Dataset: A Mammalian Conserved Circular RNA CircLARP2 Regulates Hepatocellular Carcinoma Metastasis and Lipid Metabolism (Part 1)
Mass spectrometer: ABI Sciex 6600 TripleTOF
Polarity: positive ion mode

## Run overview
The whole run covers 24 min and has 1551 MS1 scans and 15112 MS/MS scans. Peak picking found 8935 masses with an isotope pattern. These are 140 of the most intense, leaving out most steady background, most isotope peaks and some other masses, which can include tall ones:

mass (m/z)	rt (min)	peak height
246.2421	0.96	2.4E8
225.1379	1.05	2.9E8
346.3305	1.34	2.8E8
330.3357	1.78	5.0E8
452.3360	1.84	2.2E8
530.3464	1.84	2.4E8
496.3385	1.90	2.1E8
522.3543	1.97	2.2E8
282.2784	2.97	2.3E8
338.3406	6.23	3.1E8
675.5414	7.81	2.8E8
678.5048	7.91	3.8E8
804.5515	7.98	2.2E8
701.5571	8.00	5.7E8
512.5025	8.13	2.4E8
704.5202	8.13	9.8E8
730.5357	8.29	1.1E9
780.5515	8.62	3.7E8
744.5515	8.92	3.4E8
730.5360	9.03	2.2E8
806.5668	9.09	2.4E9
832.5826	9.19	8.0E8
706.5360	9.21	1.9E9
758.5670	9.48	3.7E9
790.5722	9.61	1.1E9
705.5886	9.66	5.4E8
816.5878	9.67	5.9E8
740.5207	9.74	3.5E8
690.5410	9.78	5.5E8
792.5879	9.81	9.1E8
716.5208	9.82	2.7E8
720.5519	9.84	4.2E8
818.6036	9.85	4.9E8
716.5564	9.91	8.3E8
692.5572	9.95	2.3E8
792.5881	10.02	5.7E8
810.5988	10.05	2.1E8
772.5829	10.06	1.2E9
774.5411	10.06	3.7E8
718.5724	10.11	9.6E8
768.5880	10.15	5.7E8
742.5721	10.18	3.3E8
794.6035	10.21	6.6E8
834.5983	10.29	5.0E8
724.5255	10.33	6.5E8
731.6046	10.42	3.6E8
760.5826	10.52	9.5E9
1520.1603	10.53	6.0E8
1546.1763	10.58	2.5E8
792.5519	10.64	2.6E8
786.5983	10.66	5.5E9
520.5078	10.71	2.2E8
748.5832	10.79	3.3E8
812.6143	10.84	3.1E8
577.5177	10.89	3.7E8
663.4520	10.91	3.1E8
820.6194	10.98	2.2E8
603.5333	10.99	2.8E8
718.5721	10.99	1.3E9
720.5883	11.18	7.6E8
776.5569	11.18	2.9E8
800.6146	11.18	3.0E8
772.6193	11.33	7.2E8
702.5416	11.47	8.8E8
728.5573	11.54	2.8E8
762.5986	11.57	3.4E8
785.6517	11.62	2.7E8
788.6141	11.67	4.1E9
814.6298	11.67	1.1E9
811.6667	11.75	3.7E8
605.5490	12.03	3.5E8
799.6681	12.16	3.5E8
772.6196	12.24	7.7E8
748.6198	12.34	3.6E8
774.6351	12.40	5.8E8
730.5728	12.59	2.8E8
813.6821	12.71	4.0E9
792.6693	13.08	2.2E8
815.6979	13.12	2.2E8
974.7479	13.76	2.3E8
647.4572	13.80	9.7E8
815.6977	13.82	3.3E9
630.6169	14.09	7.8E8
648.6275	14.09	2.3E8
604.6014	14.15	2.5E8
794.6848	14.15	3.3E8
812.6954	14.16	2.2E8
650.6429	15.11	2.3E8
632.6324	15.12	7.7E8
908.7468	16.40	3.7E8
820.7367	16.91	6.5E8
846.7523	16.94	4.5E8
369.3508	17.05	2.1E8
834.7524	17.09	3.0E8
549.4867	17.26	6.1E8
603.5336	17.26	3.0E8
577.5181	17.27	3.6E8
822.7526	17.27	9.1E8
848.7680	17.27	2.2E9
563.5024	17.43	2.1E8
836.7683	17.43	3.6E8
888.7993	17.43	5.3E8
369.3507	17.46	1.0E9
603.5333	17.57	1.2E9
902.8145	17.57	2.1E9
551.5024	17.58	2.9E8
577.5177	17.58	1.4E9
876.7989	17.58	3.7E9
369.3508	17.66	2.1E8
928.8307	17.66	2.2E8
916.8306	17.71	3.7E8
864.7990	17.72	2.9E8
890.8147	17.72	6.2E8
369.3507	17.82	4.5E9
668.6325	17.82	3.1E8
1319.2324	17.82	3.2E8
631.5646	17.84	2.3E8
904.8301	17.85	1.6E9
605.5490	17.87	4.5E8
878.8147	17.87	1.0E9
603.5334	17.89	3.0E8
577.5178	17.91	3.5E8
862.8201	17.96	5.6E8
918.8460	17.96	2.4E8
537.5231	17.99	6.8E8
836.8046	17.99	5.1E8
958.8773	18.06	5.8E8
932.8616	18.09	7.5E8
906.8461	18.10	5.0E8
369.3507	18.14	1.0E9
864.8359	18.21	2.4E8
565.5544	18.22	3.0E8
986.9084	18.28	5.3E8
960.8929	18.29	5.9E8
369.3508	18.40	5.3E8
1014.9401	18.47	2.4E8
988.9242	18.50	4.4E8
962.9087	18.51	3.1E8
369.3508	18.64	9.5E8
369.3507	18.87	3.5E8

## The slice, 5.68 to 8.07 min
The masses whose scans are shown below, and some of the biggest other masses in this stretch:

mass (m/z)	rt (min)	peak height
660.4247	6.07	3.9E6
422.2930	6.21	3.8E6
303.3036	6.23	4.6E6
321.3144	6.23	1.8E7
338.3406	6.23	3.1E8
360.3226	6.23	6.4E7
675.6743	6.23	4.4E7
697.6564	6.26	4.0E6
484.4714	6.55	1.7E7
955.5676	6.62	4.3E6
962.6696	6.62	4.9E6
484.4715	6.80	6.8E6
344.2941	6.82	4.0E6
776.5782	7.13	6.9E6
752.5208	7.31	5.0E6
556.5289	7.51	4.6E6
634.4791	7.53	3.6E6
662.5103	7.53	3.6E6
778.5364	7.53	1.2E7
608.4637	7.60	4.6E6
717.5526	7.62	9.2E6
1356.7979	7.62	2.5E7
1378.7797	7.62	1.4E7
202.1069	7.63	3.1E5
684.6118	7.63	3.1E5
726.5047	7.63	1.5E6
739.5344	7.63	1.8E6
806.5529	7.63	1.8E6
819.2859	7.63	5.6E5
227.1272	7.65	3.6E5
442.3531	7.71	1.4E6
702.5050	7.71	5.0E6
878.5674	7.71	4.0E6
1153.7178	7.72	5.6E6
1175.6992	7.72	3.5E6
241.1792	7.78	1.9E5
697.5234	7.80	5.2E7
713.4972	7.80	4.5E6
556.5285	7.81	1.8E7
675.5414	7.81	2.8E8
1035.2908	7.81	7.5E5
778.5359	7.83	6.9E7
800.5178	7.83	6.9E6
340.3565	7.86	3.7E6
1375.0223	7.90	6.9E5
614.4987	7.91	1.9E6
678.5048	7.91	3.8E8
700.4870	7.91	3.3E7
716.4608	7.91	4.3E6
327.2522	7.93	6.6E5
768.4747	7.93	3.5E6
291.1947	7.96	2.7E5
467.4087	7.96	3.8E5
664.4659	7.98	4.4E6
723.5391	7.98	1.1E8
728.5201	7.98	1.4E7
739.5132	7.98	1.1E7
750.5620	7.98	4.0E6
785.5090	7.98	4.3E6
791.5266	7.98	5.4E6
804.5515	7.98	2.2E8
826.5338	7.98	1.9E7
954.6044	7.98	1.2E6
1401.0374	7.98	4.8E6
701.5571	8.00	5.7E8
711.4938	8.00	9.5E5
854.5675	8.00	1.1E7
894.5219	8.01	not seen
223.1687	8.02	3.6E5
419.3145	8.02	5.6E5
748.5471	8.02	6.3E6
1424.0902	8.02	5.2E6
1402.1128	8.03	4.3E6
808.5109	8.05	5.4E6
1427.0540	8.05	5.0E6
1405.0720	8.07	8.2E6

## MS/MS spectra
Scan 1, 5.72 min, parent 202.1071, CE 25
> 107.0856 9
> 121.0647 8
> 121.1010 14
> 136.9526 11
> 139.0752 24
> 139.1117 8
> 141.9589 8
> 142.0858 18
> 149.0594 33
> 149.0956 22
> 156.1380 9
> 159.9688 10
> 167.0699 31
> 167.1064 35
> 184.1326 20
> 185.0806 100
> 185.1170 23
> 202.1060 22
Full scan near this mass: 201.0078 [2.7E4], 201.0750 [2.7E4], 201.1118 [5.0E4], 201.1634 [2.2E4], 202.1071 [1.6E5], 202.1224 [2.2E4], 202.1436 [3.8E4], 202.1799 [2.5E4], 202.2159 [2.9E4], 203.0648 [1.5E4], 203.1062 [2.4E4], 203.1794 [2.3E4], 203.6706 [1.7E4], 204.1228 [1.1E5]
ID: Ion formula C9H16NO4+; adduct and structure open. (p = 0.99).
Peak formulas, by exact mass: m/z 202.1060 precursor | m/z 185.0806 C9H13O4+ | m/z 167.0699 C9H11O3+ | m/z 149.0594 C9H9O2+ | m/z 139.0752 C8H11O2+ | m/z 121.0647 C8H9O+ | m/z 107.0856 C8H11+

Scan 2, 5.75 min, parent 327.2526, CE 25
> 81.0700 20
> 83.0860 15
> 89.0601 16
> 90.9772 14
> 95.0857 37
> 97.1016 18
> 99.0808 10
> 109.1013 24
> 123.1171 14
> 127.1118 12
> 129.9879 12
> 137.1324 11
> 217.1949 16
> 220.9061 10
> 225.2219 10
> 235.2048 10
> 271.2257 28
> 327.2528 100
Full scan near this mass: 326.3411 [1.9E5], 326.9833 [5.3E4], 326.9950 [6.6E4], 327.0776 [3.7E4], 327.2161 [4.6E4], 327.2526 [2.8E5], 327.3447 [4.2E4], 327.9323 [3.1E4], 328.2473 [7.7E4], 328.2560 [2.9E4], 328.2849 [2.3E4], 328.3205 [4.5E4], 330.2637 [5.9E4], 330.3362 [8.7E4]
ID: Ion formula C19H35O4+; adduct and structure open. (p = 0.97).
Peak formulas, by exact mass: m/z 327.2528 precursor | m/z 225.2219 C15H29O+ | m/z 217.1949 C16H25+ | m/z 137.1324 C10H17+ | m/z 127.1118 C8H15O+ | m/z 123.1171 C9H15+ | m/z 109.1013 C8H13+ | m/z 99.0808 C6H11O+ | m/z 97.1016 C7H13+ | m/z 95.0857 C7H11+ | m/z 83.0860 C6H11+ | m/z 81.0700 C6H9+

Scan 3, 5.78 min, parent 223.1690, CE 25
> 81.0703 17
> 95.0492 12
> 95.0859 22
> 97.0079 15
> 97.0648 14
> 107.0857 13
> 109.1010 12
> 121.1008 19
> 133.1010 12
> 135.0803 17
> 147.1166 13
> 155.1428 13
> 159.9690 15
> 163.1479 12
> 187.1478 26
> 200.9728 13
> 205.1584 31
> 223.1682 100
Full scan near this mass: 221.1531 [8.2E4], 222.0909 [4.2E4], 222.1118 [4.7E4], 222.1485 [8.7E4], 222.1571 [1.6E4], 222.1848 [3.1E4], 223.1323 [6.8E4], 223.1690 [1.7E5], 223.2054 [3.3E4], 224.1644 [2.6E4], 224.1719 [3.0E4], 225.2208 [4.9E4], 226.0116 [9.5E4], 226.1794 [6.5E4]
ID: Ion formula C14H23O2+; adduct and structure open. (p = 0.98).
Peak formulas, by exact mass: m/z 223.1682 precursor | m/z 205.1584 C14H21O+ | m/z 187.1478 C14H19+ | m/z 163.1479 C12H19+ | m/z 155.1428 C10H19O+ | m/z 147.1166 C11H15+ | m/z 135.0803 C9H11O+ | m/z 133.1010 C10H13+ | m/z 121.1008 C9H13+ | m/z 109.1010 C8H13+ | m/z 107.0857 C8H11+ | m/z 97.0648 C6H9O+ | m/z 95.0859 C7H11+ | m/z 95.0492 C6H7O+ | m/z 81.0703 C6H9+

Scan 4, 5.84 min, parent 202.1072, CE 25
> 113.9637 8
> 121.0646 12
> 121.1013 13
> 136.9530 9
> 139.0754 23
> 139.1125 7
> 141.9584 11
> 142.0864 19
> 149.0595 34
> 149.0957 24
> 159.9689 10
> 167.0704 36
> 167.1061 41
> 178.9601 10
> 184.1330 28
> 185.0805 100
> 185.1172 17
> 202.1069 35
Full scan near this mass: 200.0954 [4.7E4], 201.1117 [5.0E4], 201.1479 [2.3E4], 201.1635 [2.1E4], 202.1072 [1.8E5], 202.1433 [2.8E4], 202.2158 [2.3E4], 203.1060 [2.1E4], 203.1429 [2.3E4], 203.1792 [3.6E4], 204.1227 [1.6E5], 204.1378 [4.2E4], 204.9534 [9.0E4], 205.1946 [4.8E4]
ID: Ion formula C9H16NO4+; adduct and structure open. (p = 0.99).
Peak formulas, by exact mass: m/z 202.1069 precursor | m/z 185.0805 C9H13O4+ | m/z 167.0704 C9H11O3+ | m/z 149.0595 C9H9O2+ | m/z 139.0754 C8H11O2+ | m/z 121.0646 C8H9O+

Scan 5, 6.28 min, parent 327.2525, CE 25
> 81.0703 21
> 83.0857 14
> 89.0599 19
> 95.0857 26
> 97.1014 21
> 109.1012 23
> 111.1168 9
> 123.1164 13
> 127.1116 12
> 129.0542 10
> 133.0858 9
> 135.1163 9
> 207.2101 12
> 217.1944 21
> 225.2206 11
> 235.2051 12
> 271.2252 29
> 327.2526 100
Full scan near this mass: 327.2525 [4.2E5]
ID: Ion formula C19H35O4+; adduct and structure open. This scan alone may not settle the call. (p = 0.94).
Peak formulas, by exact mass: m/z 327.2526 precursor | m/z 235.2051 C16H27O+ | m/z 225.2206 C15H29O+ | m/z 217.1944 C16H25+ | m/z 207.2101 C15H27+ | m/z 135.1163 C10H15+ | m/z 129.0542 C6H9O3+ | m/z 127.1116 C8H15O+ | m/z 123.1164 C9H15+ | m/z 111.1168 C8H15+ | m/z 109.1012 C8H13+ | m/z 97.1014 C7H13+ | m/z 95.0857 C7H11+ | m/z 83.0857 C6H11+ | m/z 81.0703 C6H9+

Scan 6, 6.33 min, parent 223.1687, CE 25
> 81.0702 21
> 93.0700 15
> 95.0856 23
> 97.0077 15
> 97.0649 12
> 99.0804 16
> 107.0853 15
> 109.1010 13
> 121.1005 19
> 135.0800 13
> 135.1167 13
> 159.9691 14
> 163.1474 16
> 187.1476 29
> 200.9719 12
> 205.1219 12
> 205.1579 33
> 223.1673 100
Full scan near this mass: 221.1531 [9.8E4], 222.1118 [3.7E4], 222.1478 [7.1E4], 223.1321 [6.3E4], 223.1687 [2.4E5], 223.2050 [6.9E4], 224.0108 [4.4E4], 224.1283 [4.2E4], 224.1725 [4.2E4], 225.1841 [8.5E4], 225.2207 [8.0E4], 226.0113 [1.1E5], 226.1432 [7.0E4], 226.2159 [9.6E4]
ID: Mass differences fit H2O to 205.1579, 2 H2O to 187.1476, C2H4O2 to 163.1474. Formula candidates: C14H23O2+, score 0.73. Under C14H23O2+: fragments: 205.1579 C14H21O+, 187.1476 C14H19+, 163.1474 C12H19+, 135.1167 C10H15+, 135.0800 C9H11O+, 121.1005 C9H13+, 109.1010 C8H13+, 107.0853 C8H11+, 99.0804 C6H11O+, 97.0649 C6H9O+, 95.0856 C7H11+, 93.0700 C7H9+, 81.0702 C6H9+. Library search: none.

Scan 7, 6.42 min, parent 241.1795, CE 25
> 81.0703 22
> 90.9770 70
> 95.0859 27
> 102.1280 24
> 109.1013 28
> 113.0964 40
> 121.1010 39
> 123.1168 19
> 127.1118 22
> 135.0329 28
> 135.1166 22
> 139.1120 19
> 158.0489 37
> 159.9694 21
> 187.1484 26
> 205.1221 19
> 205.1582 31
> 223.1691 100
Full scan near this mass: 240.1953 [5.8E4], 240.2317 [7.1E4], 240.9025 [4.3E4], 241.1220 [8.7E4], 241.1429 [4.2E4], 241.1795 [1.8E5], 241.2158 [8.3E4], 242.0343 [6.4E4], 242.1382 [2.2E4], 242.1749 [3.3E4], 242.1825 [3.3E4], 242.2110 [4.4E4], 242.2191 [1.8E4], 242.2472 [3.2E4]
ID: Ion formula C14H25O3+; adduct and structure open. (p = 0.99).
Peak formulas, by exact mass: m/z 223.1691 C14H23O2+ | m/z 205.1582 C14H21O+ | m/z 187.1484 C14H19+ | m/z 139.1120 C9H15O+ | m/z 135.1166 C10H15+ | m/z 127.1118 C8H15O+ | m/z 123.1168 C9H15+ | m/z 121.1010 C9H13+ | m/z 113.0964 C7H13O+ | m/z 109.1013 C8H13+ | m/z 95.0859 C7H11+ | m/z 81.0703 C6H9+

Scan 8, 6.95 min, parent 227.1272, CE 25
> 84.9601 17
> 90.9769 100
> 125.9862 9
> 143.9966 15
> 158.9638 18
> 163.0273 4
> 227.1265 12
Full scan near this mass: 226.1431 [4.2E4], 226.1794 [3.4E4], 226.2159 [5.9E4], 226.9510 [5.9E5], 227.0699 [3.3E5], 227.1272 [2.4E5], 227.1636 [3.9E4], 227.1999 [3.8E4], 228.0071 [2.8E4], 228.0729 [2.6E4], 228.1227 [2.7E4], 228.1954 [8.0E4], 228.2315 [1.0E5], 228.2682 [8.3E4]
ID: Ion formula probably C12H19O4+. This ion alone may not settle the call. Much of the strong signal is not assigned to this ion. The spectrum may be mixed.

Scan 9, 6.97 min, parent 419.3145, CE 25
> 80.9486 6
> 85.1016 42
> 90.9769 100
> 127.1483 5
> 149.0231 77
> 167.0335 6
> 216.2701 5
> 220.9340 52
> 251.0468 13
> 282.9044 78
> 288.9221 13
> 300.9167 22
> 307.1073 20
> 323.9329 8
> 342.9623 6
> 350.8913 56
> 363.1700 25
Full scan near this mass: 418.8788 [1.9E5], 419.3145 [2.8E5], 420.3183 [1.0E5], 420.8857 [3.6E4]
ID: Ion formula C26H43O4+; adduct and structure open. Much of the strong signal is not assigned to this ion.

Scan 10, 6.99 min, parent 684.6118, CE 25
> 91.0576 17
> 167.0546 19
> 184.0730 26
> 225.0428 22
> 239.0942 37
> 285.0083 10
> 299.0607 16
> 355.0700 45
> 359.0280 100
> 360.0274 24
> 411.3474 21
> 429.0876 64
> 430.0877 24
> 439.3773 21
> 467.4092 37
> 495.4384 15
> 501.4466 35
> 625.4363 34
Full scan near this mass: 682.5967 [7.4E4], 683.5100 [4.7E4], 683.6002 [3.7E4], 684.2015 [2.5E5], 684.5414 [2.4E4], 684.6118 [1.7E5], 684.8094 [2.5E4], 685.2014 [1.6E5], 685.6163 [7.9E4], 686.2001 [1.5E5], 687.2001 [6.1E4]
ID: Reads as siloxane background ion. (p = 0.95) The spectrum may be mixed.

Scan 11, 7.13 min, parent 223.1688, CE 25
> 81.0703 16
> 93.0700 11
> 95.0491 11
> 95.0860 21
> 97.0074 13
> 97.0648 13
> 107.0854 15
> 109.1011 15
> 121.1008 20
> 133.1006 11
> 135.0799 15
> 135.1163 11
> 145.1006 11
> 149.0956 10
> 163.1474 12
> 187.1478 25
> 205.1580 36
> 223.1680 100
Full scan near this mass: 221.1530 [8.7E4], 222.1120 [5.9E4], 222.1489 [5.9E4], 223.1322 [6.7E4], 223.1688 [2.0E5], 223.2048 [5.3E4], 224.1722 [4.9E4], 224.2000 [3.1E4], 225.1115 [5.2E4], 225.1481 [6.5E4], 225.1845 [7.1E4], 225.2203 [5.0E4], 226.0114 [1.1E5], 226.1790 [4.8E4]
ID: Ion formula C14H23O2+; adduct and structure open. (p = 0.98).
Peak formulas, by exact mass: m/z 223.1680 precursor | m/z 205.1580 C14H21O+ | m/z 187.1478 C14H19+ | m/z 163.1474 C12H19+ | m/z 149.0956 C10H13O+ | m/z 145.1006 C11H13+ | m/z 135.1163 C10H15+ | m/z 135.0799 C9H11O+ | m/z 133.1006 C10H13+ | m/z 121.1008 C9H13+ | m/z 109.1011 C8H13+ | m/z 107.0854 C8H11+ | m/z 97.0648 C6H9O+ | m/z 95.0860 C7H11+ | m/z 95.0491 C6H7O+ | m/z 93.0700 C7H9+ | m/z 81.0703 C6H9+

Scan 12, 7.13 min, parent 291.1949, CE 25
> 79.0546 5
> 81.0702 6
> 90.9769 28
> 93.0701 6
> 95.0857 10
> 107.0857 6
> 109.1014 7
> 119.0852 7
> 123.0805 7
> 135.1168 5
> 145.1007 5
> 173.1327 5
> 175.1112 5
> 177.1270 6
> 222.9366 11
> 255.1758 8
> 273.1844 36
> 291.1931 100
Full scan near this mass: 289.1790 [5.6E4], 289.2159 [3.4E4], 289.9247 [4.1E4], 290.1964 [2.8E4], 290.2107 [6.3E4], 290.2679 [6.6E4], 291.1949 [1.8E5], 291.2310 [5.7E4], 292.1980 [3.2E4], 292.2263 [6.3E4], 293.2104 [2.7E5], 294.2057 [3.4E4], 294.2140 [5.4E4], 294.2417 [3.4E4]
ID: Mass differences fit H2O to 273.1844, 2 H2O to 255.1758. Low-mass fragments fit 173.1327 C13H17+, 135.1168 C10H15+, 123.0805 C8H11O+, 119.0852 C9H11+, 109.1014 C8H13+, 107.0857 C8H11+, 95.0857 C7H11+, 93.0701 C7H9+, 81.0702 C6H9+, 79.0546 C6H7+. No confident formula. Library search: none.

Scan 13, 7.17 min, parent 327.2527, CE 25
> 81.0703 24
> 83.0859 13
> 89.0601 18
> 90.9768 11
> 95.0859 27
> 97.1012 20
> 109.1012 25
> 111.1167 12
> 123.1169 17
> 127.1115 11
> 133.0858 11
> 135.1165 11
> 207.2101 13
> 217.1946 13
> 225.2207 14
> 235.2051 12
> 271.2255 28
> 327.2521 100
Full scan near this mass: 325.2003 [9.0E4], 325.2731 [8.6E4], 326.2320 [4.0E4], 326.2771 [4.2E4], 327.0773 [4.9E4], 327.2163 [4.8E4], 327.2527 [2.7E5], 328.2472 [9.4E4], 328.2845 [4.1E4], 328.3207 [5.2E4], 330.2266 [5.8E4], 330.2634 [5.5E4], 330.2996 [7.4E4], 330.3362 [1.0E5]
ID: Ion formula C19H35O4+; adduct and structure open. (p = 0.99).
Peak formulas, by exact mass: m/z 327.2521 precursor | m/z 235.2051 C16H27O+ | m/z 225.2207 C15H29O+ | m/z 217.1946 C16H25+ | m/z 207.2101 C15H27+ | m/z 135.1165 C10H15+ | m/z 127.1115 C8H15O+ | m/z 123.1169 C9H15+ | m/z 111.1167 C8H15+ | m/z 109.1012 C8H13+ | m/z 97.1012 C7H13+ | m/z 95.0859 C7H11+ | m/z 83.0859 C6H11+ | m/z 81.0703 C6H9+

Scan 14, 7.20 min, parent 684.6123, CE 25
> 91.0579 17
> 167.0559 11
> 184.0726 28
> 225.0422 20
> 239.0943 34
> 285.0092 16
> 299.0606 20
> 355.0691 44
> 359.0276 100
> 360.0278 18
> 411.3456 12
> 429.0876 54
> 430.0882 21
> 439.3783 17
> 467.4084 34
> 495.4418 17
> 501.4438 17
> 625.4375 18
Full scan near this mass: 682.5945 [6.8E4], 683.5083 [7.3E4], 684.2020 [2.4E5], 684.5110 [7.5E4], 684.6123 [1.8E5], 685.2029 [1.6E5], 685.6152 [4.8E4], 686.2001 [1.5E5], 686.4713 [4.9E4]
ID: Reads as siloxane background ion. (p = 0.95) The spectrum may be mixed.

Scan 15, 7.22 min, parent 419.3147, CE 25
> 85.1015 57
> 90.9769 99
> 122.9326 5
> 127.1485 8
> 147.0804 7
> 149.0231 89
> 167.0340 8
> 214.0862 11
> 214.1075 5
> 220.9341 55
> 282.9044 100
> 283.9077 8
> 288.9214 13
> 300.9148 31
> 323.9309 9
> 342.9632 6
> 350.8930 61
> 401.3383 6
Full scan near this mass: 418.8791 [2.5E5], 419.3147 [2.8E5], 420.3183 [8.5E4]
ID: Ion formula C26H43O4+; adduct and structure open. Much of the strong signal is not assigned to this ion.

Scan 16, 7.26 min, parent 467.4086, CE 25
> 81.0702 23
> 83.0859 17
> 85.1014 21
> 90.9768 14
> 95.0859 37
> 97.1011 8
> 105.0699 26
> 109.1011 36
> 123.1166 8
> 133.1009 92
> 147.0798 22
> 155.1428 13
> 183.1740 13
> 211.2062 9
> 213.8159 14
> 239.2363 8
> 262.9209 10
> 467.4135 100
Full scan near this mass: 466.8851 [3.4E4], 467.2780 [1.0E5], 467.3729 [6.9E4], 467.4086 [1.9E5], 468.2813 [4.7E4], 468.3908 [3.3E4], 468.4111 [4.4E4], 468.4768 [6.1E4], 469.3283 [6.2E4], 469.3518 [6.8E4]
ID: Formula candidates: C29H55O4+, score 0.90. Top candidate: [M+H]+ of C29H54O4. Under C29H55O4+: fragment formulas: 239.2363 C16H31O+, 211.2062 C14H27O+, 183.1740 C12H23O+, 155.1428 C10H19O+, 147.0798 C10H11O+, 133.1009 C10H13+, 123.1166 C9H15+, 109.1011 C8H13+, 105.0699 C8H9+, 97.1011 C7H13+, 95.0859 C7H11+, 85.1014 C6H13+, 83.0859 C6H11+, 81.0702 C6H9+. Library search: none.

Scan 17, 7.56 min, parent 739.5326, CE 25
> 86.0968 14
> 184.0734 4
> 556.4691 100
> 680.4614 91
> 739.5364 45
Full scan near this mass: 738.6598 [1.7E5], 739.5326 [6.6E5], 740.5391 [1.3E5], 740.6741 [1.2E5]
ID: C39H77N2NaO7P+; most likely C39H77N2O7P as [M+Na]+. No structure assigned. (p = 0.93). Class: Sphingolipids.
Peak formulas, by exact mass: m/z 739.5364 precursor | m/z 680.4614 C36H68NNaO7P+ | m/z 556.4691 C34H63NNaO3+ | m/z 86.0968 C5H12N+

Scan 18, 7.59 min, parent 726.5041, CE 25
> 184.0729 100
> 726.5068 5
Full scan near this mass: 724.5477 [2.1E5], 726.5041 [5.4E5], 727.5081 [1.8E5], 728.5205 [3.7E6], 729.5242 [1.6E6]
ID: C40H73NO8P+; most likely C40H72NO8P as [M+H]+. No structure assigned. (p = 0.95).
Peak formulas, by exact mass: m/z 726.5068 precursor | m/z 184.0729 C5H15NO4P+

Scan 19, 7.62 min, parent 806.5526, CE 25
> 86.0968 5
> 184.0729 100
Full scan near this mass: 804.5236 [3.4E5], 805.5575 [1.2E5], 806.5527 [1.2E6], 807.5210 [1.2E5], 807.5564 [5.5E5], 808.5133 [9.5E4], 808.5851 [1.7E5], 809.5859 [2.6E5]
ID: Ion formula C42H81NO11P+; adduct and structure open. (p = 0.96).
Peak formulas, by exact mass: m/z 184.0729 C5H15NO4P+ | m/z 86.0968 C5H12N+

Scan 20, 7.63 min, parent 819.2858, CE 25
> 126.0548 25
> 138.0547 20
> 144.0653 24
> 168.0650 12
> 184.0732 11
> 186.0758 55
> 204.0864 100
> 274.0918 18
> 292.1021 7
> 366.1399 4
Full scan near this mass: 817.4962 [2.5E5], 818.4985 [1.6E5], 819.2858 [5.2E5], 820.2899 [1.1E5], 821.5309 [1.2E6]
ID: Ion formula C31H51N2O23+; adduct and structure open. (p = 0.95).
Peak formulas, by exact mass: m/z 366.1399 C14H24NO10+ | m/z 292.1021 C11H18NO8+ | m/z 274.0918 C11H16NO7+ | m/z 204.0864 C8H14NO5+ | m/z 186.0758 C8H12NO4+ | m/z 168.0650 C8H10NO3+ | m/z 144.0653 C6H10NO3+ | m/z 138.0547 C7H8NO2+ | m/z 126.0548 C6H8NO2+

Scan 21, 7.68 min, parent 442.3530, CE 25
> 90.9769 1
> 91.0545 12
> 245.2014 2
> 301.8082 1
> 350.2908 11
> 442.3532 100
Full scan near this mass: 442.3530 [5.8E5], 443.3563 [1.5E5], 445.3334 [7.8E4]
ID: Low-mass fragments fit 91.0545 C7H7+. Often a marker: 91.0545 (benzyl or tropylium); isomers are possible. Formula candidates: C25H48NO5+, score 0.16. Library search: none.

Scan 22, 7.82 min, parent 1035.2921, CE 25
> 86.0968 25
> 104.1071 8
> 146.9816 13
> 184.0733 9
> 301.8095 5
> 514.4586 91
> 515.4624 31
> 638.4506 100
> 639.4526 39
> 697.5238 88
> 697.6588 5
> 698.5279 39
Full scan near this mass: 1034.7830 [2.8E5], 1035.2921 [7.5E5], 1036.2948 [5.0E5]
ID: Low-mass fragments fit 104.1071 C5H14NO+, 86.0968 C5H12N+. No confident formula. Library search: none.

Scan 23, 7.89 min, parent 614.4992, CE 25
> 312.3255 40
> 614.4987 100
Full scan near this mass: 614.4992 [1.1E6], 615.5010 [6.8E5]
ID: Formula candidates: C35H68NO7+, score 0.83. Top candidate: [M+H]+ of C35H67NO7. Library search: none.

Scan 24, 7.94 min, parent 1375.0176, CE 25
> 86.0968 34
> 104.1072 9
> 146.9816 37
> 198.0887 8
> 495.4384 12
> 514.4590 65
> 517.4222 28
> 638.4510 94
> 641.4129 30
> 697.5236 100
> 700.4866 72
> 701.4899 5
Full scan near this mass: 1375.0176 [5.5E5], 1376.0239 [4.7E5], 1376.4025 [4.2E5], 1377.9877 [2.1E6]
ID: Low-mass fragments fit 104.1072 C5H14NO+, 86.0968 C5H12N+. No confident formula. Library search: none.

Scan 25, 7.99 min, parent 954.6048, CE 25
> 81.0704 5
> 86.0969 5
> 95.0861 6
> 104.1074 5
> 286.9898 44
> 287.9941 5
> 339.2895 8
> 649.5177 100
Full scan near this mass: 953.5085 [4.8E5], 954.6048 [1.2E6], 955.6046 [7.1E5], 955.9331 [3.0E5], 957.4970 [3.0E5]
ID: Low-mass fragments fit 104.1074 C5H14NO+, 95.0861 C7H11+, 86.0969 C5H12N+. No confident formula. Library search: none.

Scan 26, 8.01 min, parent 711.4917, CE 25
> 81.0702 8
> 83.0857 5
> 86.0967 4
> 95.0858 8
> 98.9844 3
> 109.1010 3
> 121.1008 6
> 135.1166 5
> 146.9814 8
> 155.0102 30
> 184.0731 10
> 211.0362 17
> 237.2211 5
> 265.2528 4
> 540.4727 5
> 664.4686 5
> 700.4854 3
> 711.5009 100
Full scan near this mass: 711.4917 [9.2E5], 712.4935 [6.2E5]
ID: Low-mass fragments fit 135.1166 C10H15+, 121.1008 C9H13+, 109.1010 C8H13+, 95.0858 C7H11+, 86.0967 C5H12N+, 83.0857 C6H11+, 81.0702 C6H9+. No confident formula. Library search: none.

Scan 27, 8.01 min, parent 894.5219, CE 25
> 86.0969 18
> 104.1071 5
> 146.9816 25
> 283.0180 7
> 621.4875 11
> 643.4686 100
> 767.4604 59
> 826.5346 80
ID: Low-mass fragments fit 104.1071 C5H14NO+, 86.0969 C5H12N+. No confident formula. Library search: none.

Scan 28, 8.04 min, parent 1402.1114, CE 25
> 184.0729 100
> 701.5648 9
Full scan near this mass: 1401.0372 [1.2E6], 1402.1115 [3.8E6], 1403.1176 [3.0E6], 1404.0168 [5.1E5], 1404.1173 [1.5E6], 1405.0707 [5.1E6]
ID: Probably SM 34:2;O2, C39H77N2O6P, as [2M+H]+. This ion alone may not settle the call. (p = 0.87).
Peak formulas, by exact mass: m/z 184.0729 C5H15NO4P+

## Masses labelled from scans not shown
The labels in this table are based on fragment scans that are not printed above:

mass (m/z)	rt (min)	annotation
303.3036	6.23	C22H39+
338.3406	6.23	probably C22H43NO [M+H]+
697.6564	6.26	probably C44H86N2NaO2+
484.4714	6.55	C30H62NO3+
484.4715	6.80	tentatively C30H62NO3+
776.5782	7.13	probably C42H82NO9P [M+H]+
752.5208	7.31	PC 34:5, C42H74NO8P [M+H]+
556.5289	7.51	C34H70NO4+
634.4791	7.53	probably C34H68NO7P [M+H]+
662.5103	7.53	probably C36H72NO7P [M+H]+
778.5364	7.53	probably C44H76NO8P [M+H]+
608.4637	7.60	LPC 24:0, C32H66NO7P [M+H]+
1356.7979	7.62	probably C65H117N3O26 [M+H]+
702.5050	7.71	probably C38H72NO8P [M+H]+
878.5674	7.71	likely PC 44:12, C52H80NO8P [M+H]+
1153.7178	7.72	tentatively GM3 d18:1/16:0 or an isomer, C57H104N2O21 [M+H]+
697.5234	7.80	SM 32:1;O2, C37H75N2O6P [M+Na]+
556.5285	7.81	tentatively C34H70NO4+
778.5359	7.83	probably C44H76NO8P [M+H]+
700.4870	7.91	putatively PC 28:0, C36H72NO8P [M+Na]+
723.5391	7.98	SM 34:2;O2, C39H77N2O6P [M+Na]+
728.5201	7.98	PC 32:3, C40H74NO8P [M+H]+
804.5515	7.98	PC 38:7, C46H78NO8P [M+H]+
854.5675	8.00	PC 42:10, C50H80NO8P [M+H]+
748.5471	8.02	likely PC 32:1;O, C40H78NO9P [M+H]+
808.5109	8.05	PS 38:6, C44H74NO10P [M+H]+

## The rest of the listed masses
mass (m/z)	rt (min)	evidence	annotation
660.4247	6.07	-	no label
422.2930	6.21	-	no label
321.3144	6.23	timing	probably [M+H-NH3]+ of the molecule that gives 338.3406 (C22H43NO)
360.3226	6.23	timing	probably [M+Na]+ of the molecule that gives 338.3406 (C22H43NO)
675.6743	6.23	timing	probably [2M+H]+ of the molecule that gives 338.3406 (C22H43NO)
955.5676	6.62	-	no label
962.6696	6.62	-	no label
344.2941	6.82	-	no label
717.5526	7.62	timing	probably [M+H]+ of the molecule that gives 739.5344 (C39H77N2O7P)
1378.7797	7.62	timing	probably [M+Na]+ of the molecule that gives 1356.7979 (C65H117N3O26)
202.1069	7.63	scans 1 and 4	C9H16NO4+
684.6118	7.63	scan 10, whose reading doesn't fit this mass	no label
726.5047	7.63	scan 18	probably C40H72NO8P [M+H]+
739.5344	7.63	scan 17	probably C39H77N2O7P [M+Na]+
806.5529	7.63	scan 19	C42H81NO11P+
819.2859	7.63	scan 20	C31H51N2O23+
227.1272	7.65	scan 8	tentatively C12H19O4+ (the spectrum may be mixed)
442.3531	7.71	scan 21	no label
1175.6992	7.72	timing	probably [M+Na]+ of the molecule that gives 1153.7178 (tentatively GM3 d18:1/16:0 or an isomer)
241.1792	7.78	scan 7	C14H25O3+
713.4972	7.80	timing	probably [M+K]+ of the molecule that gives 697.5234 (SM 32:1;O2)
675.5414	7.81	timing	probably [M+H]+ of the molecule that gives 697.5234 (SM 32:1;O2)
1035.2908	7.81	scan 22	no label
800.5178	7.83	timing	probably [M+Na]+ of the molecule that gives 778.5359 (C44H76NO8P)
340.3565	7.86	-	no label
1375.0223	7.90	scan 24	no label
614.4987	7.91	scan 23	no label
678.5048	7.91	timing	probably [M+H]+ of the molecule that gives 700.4870 (putatively PC 28:0)
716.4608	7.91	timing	probably [M+K]+ of the molecule that gives 700.4870 (putatively PC 28:0)
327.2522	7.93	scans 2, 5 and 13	C19H35O4+
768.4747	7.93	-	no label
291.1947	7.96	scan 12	no label
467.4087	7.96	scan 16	no label
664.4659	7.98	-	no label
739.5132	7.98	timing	probably [M+K]+ of the molecule that gives 723.5391 (SM 34:2;O2)
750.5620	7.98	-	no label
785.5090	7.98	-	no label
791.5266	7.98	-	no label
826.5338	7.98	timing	probably [M+Na]+ of the molecule that gives 804.5515 (PC 38:7)
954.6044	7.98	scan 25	no label
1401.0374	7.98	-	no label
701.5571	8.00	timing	probably [M+H]+ of the molecule that gives 723.5391 (SM 34:2;O2)
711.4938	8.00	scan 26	no label
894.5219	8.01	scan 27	no label
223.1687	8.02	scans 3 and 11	C14H23O2+
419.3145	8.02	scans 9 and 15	probably C26H43O4+ (the spectrum may be mixed)
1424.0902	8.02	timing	probably [2M+Na]+ of the molecule that gives 723.5391 (SM 34:2;O2)
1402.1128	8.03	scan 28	likely SM 34:2;O2, C39H77N2O6P [2M+H]+
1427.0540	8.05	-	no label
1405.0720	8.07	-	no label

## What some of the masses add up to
- At 6.23 min, 4 masses probably come from one molecule, C22H43NO: 338.3406 [M+H]+, 360.3226 [M+Na]+, 675.6743 [2M+H]+ and 321.3144 [M+H-NH3]+.
- At 7.62 min, 2 masses probably come from one molecule, C65H117N3O26: 1356.7979 [M+H]+ and 1378.7797 [M+Na]+.
- At 7.63 min, 2 masses probably come from one molecule, C39H77N2O7P: 739.5344 [M+Na]+ and 717.5526 [M+H]+.
- At 7.72 min, 2 masses probably come from one molecule, tentatively GM3 d18:1/16:0 or an isomer (C57H104N2O21): 1153.7178 [M+H]+ and 1175.6992 [M+Na]+.
- At 7.80 min, 3 masses probably come from one molecule, SM 32:1;O2 (C37H75N2O6P): 697.5234 [M+Na]+, 675.5414 [M+H]+ and 713.4972 [M+K]+.
- At 7.83 min, 2 masses probably come from one molecule, C44H76NO8P: 778.5359 [M+H]+ and 800.5178 [M+Na]+.
- At 7.91 min, 3 masses probably come from one molecule, putatively PC 28:0 (C36H72NO8P): 700.4870 [M+Na]+, 678.5048 [M+H]+ and 716.4608 [M+K]+.
- At 7.98 min, 2 masses probably come from one molecule, PC 38:7 (C46H78NO8P): 804.5515 [M+H]+ and 826.5338 [M+Na]+.
- At 7.98 min, 4 masses probably come from one molecule, SM 34:2;O2 (C39H77N2O6P): 723.5391 [M+Na]+, 701.5571 [M+H]+, 739.5132 [M+K]+ and 1424.0902 [2M+Na]+.